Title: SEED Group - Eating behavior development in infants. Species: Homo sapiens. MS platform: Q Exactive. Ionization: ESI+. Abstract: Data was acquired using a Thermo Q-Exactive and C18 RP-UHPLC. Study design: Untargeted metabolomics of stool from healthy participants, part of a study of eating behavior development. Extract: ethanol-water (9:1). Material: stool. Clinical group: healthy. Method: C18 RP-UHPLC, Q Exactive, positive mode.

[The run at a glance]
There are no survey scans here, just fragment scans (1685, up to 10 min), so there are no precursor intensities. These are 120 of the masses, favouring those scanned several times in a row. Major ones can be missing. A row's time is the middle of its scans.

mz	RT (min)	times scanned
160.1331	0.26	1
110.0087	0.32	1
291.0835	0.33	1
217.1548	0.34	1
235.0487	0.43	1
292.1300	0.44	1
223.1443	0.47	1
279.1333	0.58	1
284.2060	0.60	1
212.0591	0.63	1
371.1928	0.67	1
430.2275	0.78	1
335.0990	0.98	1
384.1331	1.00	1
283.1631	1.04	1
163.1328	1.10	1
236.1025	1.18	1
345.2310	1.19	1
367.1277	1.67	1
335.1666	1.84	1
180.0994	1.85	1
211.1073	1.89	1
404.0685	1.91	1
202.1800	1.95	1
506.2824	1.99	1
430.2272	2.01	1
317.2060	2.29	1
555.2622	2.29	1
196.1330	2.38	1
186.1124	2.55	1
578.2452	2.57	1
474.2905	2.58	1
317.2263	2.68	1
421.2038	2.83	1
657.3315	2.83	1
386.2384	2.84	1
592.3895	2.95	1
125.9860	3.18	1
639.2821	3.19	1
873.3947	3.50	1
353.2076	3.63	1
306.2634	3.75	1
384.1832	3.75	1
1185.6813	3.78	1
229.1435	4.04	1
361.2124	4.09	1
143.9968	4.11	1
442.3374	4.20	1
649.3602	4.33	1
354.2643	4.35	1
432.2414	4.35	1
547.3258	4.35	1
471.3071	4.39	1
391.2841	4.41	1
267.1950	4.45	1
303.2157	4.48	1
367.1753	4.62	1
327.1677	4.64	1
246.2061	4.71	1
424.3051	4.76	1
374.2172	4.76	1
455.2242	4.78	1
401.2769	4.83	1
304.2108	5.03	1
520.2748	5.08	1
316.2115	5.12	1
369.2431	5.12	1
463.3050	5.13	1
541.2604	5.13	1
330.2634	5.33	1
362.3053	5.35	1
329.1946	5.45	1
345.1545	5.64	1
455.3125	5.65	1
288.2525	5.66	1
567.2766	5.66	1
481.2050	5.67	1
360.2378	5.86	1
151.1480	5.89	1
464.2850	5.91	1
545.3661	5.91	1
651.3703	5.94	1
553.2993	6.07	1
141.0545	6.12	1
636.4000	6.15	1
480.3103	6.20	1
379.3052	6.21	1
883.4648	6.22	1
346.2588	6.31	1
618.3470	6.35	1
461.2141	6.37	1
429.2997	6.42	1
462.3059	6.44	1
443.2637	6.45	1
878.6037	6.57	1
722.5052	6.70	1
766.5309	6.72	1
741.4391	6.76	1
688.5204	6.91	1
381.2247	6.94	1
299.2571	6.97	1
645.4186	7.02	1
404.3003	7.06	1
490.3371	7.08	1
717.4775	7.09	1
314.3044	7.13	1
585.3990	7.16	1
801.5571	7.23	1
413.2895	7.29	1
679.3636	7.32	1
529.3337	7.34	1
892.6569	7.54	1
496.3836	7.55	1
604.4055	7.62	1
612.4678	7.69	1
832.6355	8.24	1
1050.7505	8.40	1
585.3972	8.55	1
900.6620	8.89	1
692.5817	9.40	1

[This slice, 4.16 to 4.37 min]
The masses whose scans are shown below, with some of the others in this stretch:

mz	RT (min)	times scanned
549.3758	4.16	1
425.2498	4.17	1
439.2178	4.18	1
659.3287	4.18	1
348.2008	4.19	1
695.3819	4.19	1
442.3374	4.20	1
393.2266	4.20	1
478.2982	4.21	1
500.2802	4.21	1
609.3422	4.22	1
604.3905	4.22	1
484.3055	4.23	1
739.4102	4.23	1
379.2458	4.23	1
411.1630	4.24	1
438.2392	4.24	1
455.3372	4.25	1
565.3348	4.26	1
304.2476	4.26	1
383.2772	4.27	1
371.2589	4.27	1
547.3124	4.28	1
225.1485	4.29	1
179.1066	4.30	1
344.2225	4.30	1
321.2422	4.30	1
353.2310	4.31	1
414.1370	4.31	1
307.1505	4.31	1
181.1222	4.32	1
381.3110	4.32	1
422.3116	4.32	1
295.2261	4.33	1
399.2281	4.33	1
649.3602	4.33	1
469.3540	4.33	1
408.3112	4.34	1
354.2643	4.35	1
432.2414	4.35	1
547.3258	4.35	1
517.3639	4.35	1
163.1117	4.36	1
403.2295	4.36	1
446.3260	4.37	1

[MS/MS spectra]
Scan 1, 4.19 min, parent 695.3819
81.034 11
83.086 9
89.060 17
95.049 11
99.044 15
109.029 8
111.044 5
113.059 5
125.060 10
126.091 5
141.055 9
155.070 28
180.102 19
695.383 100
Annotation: Ion C31H60NaO15+, likely [M+Na]+ of C31H60O15; structure open. This ion alone may not settle the call.
Peaks:
  695.383: precursor
  155.070: C8H11O3+
  141.055: C7H9O3+
  125.060: C7H9O2+
  113.059: C6H9O2+
  111.044: C6H7O2+
  109.029: C6H5O2+
  99.044: C5H7O2+
  95.049: C6H7O+
  89.060: C4H9O2+
  83.086: C6H11+
  81.034: C5H5O+

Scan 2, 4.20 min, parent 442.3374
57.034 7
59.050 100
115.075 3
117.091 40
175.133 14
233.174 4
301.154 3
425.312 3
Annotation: Likely PPG (7), CC(O)COC(C)COC(C)COC(C)COC(C)COC(C)COC(C)CO (C21H44O8, [M+NH4]+).
Peaks:
  233.174: C12H25O4+
  175.133: C9H19O3+
  117.091: C6H13O2+
  59.050: C3H7O+
  57.034: C3H5O+
Candidates for C21H44O8 [M+NH4]+, with the chance of each:
  PPG (7), CC(O)COC(C)COC(C)COC(C)COC(C)COC(C)COC(C)CO, p=86%
  CC(O)COCC(C)OCC(C)OCC(C)OCC(C)OCC(C)OCC(C)O, p=3%
  not listed, p=11%

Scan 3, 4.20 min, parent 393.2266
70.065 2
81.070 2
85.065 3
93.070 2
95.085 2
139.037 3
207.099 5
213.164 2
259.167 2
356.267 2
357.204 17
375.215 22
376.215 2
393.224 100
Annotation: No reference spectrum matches. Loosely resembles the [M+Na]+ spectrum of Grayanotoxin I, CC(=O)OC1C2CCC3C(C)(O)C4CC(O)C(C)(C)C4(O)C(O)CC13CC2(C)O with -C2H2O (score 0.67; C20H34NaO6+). No confident formula. Losses from the precursor: H2O to 375.215. Fragments with one fitting formula: 95.085 C7H11+, 93.070 C7H9+, 85.065 C5H9O+, 81.070 C6H9+, 70.065 C4H8N+.

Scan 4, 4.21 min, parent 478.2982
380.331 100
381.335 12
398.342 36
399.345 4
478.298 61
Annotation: Best ion formula, uncertain: C27H44NO4S+.
Peaks:
  478.298: precursor
  398.342: C27H44NO+ (loss of SO3)
  380.331: C27H42N+ (loss of H2O4S)

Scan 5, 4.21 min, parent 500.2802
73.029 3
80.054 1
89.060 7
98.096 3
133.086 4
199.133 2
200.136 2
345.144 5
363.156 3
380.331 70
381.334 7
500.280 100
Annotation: Best ion formula, uncertain: C27H43NNaO4S+. This ion alone may not settle the call.

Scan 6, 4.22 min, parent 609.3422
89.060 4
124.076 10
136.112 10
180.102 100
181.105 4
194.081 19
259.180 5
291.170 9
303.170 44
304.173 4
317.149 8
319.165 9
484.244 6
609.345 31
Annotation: Ion formula C27H54NaO13+; adduct and structure open. This ion alone may not settle the call. Much of the strong signal is not assigned to this ion.

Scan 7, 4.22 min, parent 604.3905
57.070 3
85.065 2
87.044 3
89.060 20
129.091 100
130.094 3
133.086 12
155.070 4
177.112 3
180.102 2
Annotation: Ion C27H58NO13+, likely [M+NH4]+ of C27H54O13; structure open.
Peaks:
  155.070: C8H11O3+
  133.086: C6H13O3+
  129.091: C7H13O2+
  89.060: C4H9O2+
Candidates for C27H54O13 [M+NH4]+, with the chance of each:
  CCC(C)C(=O)OCCOCCOCCOCCOCCOCCOCCOCCOCCOCCOCCO, p=23%
  CC(C)CC(=O)OCCOCCOCCOCCOCCOCCOCCOCCOCCOCCOCCO (in silico), p=6%
  CCCCC(=O)OCCOCCOCCOCCOCCOCCOCCOCCOCCOCCOCCO (in silico), p=5%
  not listed, p=66%

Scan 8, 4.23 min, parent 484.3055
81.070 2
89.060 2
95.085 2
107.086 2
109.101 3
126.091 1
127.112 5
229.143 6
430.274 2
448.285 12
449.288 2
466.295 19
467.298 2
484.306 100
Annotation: Best ion formula, uncertain: C29H42NO5+.
Peaks:
  484.306: precursor
  466.295: C29H40NO4+ (loss of H2O)
  448.285: C29H38NO3+ (loss of 2 H2O)
  430.274: C29H36NO2+ (loss of 3 H2O)
  229.143: C12H21O4+
  127.112: C8H15O+
  126.091: C7H12NO+
  109.101: C8H13+
  107.086: C8H11+
  95.085: C7H11+
  81.070: C6H9+

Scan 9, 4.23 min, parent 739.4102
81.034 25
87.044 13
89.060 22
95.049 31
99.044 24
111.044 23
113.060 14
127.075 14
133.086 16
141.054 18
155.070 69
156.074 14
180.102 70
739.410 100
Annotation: Ion C33H64NaO16+, likely [M+Na]+ of C33H64O16; structure open. This ion alone may not settle the call.
Peaks:
  739.410: precursor
  155.070: C8H11O3+
  141.054: C7H9O3+
  133.086: C6H13O3+
  127.075: C7H11O2+
  113.060: C6H9O2+
  111.044: C6H7O2+
  99.044: C5H7O2+
  95.049: C6H7O+
  89.060: C4H9O2+
  87.044: C4H7O2+
  81.034: C5H5O+

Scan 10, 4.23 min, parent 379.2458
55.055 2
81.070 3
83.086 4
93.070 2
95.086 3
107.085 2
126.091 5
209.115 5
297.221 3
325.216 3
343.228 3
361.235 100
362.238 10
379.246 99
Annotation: Best ion formula, uncertain: C22H35O5+. This scan alone may not settle the call.

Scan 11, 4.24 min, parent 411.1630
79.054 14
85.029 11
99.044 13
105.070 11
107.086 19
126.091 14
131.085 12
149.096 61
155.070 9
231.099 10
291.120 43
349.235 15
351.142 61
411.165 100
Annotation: Ion C18H28NaO9+, likely [M+Na]+ of C18H28O9; structure open.
Peaks:
  411.165: precursor
  351.142: C16H24NaO7+ (loss of C2H4O2)
  291.120: C14H20NaO5+
  231.099: C12H16NaO3+
  155.070: C8H11O3+
  149.096: C10H13O+
  131.085: C10H11+
  107.086: C8H11+
  105.070: C8H9+
  99.044: C5H7O2+
  85.029: C4H5O2+
  79.054: C6H7+

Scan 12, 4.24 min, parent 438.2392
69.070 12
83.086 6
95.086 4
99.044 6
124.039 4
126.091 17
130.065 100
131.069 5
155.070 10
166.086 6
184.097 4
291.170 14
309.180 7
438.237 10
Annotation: Ion C25H32N3O4+, likely [M+H]+ of C25H31N3O4; structure open.
Peaks:
  438.237: precursor
  309.180: C16H25N2O4+
  291.170: C16H23N2O3+
  166.086: C9H12NO2+
  155.070: C8H11O3+
  130.065: C9H8N+
  126.091: C7H12NO+
  99.044: C5H7O2+
  83.086: C6H11+
  69.070: C5H9+

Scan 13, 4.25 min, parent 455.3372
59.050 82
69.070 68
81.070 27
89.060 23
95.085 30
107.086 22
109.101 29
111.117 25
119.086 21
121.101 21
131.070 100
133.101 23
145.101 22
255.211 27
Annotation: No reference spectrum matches. No confident formula. Fragments with one fitting formula: 145.101 C11H13+, 133.101 C10H13+, 131.070 C6H11O3+, 121.101 C9H13+, 119.086 C9H11+, 111.117 C8H15+, 109.101 C8H13+, 107.086 C8H11+, 95.085 C7H11+, 89.060 C4H9O2+, 81.070 C6H9+, 69.070 C5H9+, 59.050 C3H7O+. Often a marker: 89.060 (polyethylene glycol unit); isomers are possible.

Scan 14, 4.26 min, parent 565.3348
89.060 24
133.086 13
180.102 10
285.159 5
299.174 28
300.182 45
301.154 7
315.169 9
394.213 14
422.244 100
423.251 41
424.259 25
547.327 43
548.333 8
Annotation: Ion formula C31H49O9+; adduct and structure open. This scan alone may not settle the call. Much of the strong signal is not assigned to this ion.

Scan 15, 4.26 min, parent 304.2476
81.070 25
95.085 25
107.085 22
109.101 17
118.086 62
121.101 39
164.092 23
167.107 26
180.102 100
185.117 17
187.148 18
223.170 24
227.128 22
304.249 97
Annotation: Ion C16H34NO4+, likely [M]+ of C16H34NO4; structure open.
Peaks:
  304.249: precursor
  223.170: C14H23O2+
  187.148: C14H19+
  167.107: C10H15O2+
  164.092: C6H14NO4+
  121.101: C9H13+
  118.086: C5H12NO2+
  109.101: C8H13+
  107.085: C8H11+
  95.085: C7H11+
  81.070: C6H9+
Candidates for C16H34NO4 [M]+, with the chance of each:
  CCCCCCCCCC[N+](CCO)(CCO)CC(=O)O (in silico), p=22%
  not listed, p=78%

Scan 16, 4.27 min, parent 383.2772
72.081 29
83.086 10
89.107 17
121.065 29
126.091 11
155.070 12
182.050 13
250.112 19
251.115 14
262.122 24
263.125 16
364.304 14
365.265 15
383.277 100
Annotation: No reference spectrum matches. No confident formula. Fragments with one fitting formula: 89.107 C4H13N2+, 83.086 C6H11+, 72.081 C4H10N+.

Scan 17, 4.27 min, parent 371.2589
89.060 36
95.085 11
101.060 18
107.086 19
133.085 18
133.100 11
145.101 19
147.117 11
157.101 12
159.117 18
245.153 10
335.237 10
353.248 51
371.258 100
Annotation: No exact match. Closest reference: cholic acid, CC(CCC(=O)O)C1CCC2C3C(O)CC4CC(O)CCC4(C)C3CC(O)C12C ([M+H-2H2O]+ 373.2737), shifted by -2.0157 (-H2). Ion formula C24H35O3+. The link is tentative.
Peaks:
  371.258: precursor
  353.248: C24H33O2+ (loss of H2O)
  335.237: C24H31O+ (loss of 2 H2O)
  245.153: C16H21O2+
  159.117: C12H15+
  157.101: C12H13+
  147.117: C11H15+
  145.101: C11H13+
  133.100: C10H13+
  107.086: C8H11+
  101.060: C5H9O2+
  95.085: C7H11+

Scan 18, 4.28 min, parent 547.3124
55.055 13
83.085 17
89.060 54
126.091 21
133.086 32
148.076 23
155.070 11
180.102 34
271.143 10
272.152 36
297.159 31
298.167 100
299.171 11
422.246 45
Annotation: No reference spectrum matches. No confident formula. Fragments with one fitting formula: 133.086 C6H13O3+, 126.091 C7H12NO+, 89.060 C4H9O2+, 83.085 C6H11+, 55.055 C4H7+. Often a marker: 133.086 (polyethylene glycol unit), 89.060 (polyethylene glycol unit); isomers are possible.

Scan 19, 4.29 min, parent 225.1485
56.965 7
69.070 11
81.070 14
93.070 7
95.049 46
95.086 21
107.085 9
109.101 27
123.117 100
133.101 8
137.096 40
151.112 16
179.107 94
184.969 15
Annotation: Ion formula C13H21O3+; adduct and structure open.
Peaks:
  179.107: C11H15O2+ (loss of C2H6O)
  151.112: C10H15O+ (loss of C3H6O2)
  137.096: C9H13O+ (loss of C4H8O2)
  133.101: C10H13+ (loss of C3H8O3)
  123.117: C9H15+
  109.101: C8H13+
  107.085: C8H11+
  95.086: C7H11+
  95.049: C6H7O+
  93.070: C7H9+
  81.070: C6H9+
  69.070: C5H9+

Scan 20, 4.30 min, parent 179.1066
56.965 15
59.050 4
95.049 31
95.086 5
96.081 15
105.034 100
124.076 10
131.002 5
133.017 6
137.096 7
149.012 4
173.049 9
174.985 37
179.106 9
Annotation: Ion C11H15O2+, likely [M+H]+ of C11H14O2; structure open.
Peaks:
  179.106: precursor
  137.096: C9H13O+ (loss of C2H2O)
  105.034: C7H5O+ (loss of C4H10O)
  95.086: C7H11+ (loss of C4H4O2)
  95.049: C6H7O+ (loss of C5H8O)
Candidates for C11H14O2 [M+H]+, with the chance of each:
  Butyl benzoate, CCCCOC(=O)c1ccccc1, p=18%
  4-tert-Butylbenzoic acid, CC(C)(C)c1ccc(C(=O)O)cc1, p=18%
  Isobutyl benzoate, CC(C)COC(=O)c1ccccc1, p=14%
  not listed, p=50%

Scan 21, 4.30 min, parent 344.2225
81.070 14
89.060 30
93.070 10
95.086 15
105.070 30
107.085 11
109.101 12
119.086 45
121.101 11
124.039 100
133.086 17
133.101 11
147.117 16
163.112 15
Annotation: Best ion formula, uncertain: C21H30NO3+.
Peaks:
  163.112: C11H15O+
  147.117: C11H15+
  133.101: C10H13+
  124.039: C6H6NO2+
  121.101: C9H13+
  119.086: C9H11+
  109.101: C8H13+
  107.085: C8H11+
  105.070: C8H9+
  95.086: C7H11+
  93.070: C7H9+
  81.070: C6H9+
Candidates for C21H29NO3 [M+H]+, with the chance of each:
  C=C1CCCC2C1(C)CCC(C)C2(C)CC1=C(O)C(N)=CC(=O)C1=O, p=14%
  C=C1CCCC2(C)C1CCC(C)C2(C)CC1=C(O)C(=O)C=C(N)C1=O, p=4%
  not listed, p=82%

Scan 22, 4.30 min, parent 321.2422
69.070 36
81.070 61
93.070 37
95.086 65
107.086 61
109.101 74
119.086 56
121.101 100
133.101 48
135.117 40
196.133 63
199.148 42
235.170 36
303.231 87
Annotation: Ion C20H33O3+, likely [M+H]+ of C20H32O3; structure open.
Peaks:
  303.231: C20H31O2+ (loss of H2O)
  235.170: C15H23O2+ (loss of C5H10O)
  135.117: C10H15+
  133.101: C10H13+
  121.101: C9H13+
  119.086: C9H11+
  109.101: C8H13+
  107.086: C8H11+
  95.086: C7H11+
  93.070: C7H9+
  81.070: C6H9+
  69.070: C5H9+

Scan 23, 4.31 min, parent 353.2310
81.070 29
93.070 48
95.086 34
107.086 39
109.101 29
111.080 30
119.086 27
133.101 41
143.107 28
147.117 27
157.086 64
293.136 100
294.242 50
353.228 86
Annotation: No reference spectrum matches. No confident formula. Fragments with one fitting formula: 157.086 C8H13O3+, 147.117 C11H15+, 143.107 C8H15O2+, 133.101 C10H13+, 119.086 C9H11+, 111.080 C7H11O+, 109.101 C8H13+, 107.086 C8H11+, 95.086 C7H11+, 93.070 C7H9+, 81.070 C6H9+.

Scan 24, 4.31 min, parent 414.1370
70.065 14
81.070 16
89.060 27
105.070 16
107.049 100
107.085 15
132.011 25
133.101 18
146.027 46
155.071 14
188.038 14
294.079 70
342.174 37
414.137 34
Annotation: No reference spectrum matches. Tentative formulas, best first: C22H24NO5S+ 0.82. The first would be C22H23NO5S as [M+H]+. If C22H24NO5S+: fragment formulas: 294.079 C14H16NO4S+, 188.038 C7H10NO3S+, 155.071 C8H11O3+, 146.027 C5H8NO2S+, 133.101 C10H13+, 132.011 C4H6NO2S+, 107.085 C8H11+, 107.049 C7H7O+, 105.070 C8H9+, 81.070 C6H9+, 70.065 C4H8N+.

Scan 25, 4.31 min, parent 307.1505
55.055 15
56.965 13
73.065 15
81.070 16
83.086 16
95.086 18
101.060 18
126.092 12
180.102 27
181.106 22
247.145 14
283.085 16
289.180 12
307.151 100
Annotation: Ion formula C15H24NaO5+; adduct and structure open. May be an in-source fragment.
Peaks:
  307.151: precursor
  101.060: C5H9O2+
  95.086: C7H11+
  83.086: C6H11+
  81.070: C6H9+
  73.065: C4H9O+
  55.055: C4H7+

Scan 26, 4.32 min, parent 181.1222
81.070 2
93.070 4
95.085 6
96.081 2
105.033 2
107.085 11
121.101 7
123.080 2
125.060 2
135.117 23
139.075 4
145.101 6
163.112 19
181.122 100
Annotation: [M+H]+, C11H16O2, CC1(C)CCCC2(C)OC(=O)C=C12, Dihydroactinidiolide [level 2].
Peaks:
  181.122: precursor
  163.112: C11H15O+ (loss of H2O)
  145.101: C11H13+ (loss of 2 H2O)
  139.075: C8H11O2+ (loss of C3H6)
  135.117: C10H15+ (loss of CH2O2)
  125.060: C7H9O2+ (loss of C4H8)
  123.080: C8H11O+ (loss of C3H6O)
  121.101: C9H13+ (loss of C2H4O2)
  107.085: C8H11+ (loss of C3H6O2)
  95.085: C7H11+ (loss of C4H6O2)
  93.070: C7H9+ (loss of C4H8O2)
  81.070: C6H9+

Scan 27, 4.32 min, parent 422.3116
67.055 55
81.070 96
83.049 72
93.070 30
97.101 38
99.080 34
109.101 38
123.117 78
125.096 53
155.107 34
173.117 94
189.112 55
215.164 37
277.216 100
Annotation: Probably MG 18:1;O3, C21H40O7, as [M+NH4]+.
Peaks:
  277.216: C18H29O2+
  215.164: C12H23O3+
  189.112: C9H17O4+
  173.117: C9H17O3+
  155.107: C9H15O2+
  125.096: C8H13O+
  123.117: C9H15+
  109.101: C8H13+
  99.080: C6H11O+
  97.101: C7H13+
  93.070: C7H9+
  83.049: C5H7O+
  81.070: C6H9+
  67.055: C5H7+

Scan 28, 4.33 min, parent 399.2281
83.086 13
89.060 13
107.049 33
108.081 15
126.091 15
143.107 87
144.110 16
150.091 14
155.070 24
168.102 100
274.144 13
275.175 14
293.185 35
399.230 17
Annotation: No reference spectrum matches. Tentative formulas, best first: C23H31N2O4+ 0.32. Fragments with one fitting formula: 155.070 C8H11O3+, 143.107 C8H15O2+, 126.091 C7H12NO+, 108.081 C7H10N+, 89.060 C4H9O2+, 83.086 C6H11+.

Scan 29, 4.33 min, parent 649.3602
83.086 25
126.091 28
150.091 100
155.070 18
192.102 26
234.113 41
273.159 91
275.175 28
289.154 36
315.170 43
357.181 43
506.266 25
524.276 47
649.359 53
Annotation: Ion C36H49N4O7+, likely [M+H]+ of C36H48N4O7; structure open. Likely class: Tetrapyrroles and derivatives.
Peaks:
  649.359: precursor
  524.276: C29H38N3O6+
  357.181: C20H25N2O4+
  315.170: C18H23N2O3+
  289.154: C16H21N2O3+
  275.175: C16H23N2O2+
  273.159: C16H21N2O2+
  234.113: C13H16NO3+
  192.102: C11H14NO2+
  155.070: C8H11O3+
  150.091: C9H12NO+
  126.091: C7H12NO+
  83.086: C6H11+

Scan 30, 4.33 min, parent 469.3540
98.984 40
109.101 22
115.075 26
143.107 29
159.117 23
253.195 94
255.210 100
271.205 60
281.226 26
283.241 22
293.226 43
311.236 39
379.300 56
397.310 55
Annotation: Ion C27H49O6+, likely [M+H]+ of C27H48O6; structure open.
Peaks:
  397.310: C27H41O2+
  379.300: C27H39O+
  255.210: C19H27+
  253.195: C19H25+
  159.117: C12H15+
  143.107: C8H15O2+
  115.075: C6H11O2+
  109.101: C8H13+

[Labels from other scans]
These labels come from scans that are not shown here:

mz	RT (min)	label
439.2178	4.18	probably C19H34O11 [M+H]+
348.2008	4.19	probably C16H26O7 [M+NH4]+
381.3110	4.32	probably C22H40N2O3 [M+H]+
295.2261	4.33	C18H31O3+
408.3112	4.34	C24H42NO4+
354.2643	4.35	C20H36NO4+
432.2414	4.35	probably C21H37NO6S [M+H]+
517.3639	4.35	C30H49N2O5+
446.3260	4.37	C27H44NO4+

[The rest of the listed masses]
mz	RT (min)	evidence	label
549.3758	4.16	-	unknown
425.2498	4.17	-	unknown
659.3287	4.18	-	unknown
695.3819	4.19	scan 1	probably C31H60O15 [M+Na]+
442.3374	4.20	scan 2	likely PPG (7), C21H44O8 [M+NH4]+, usually a lab contaminant
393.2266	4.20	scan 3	unknown
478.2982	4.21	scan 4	tentatively C27H44NO4S+
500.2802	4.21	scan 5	tentatively C27H43NNaO4S+
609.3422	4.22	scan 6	probably C27H54NaO13+ (the spectrum may be mixed)
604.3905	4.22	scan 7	probably C27H54O13 [M+NH4]+
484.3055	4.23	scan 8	tentatively C29H42NO5+
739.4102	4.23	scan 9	probably C33H64O16 [M+Na]+
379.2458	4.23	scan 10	tentatively C22H35O5+
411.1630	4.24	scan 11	probably C18H28O9 [M+Na]+
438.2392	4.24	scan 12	probably C25H31N3O4 [M+H]+
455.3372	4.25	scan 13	unknown
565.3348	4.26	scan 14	probably C31H49O9+ (the spectrum may be mixed)
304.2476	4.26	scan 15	probably C16H34NO4 [M]+
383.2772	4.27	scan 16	unknown
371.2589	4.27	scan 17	C24H35O3+
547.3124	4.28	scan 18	unknown
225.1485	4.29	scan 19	C13H21O3+
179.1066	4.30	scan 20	probably C11H14O2 [M+H]+
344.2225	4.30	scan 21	tentatively C21H30NO3+
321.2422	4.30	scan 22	probably C20H32O3 [M+H]+
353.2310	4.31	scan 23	unknown
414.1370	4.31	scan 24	unknown
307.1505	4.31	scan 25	probably C15H24NaO5+
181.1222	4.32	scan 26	putatively Dihydroactinidiolide, C11H16O2 [M+H]+
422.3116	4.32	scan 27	likely MG 18:1;O3, C21H40O7 [M+NH4]+
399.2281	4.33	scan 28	unknown
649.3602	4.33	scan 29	probably C36H48N4O7 [M+H]+
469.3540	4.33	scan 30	probably C27H48O6 [M+H]+
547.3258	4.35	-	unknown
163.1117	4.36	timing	probably [M+H-H2O]+ of the molecule that gives 181.1222 (putatively Dihydroactinidiolide)
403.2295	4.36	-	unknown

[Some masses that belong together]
- At 4.32 min, 2 masses probably come from one molecule, putatively Dihydroactinidiolide (C11H16O2): 181.1222 [M+H]+ and 163.1117 [M+H-H2O]+.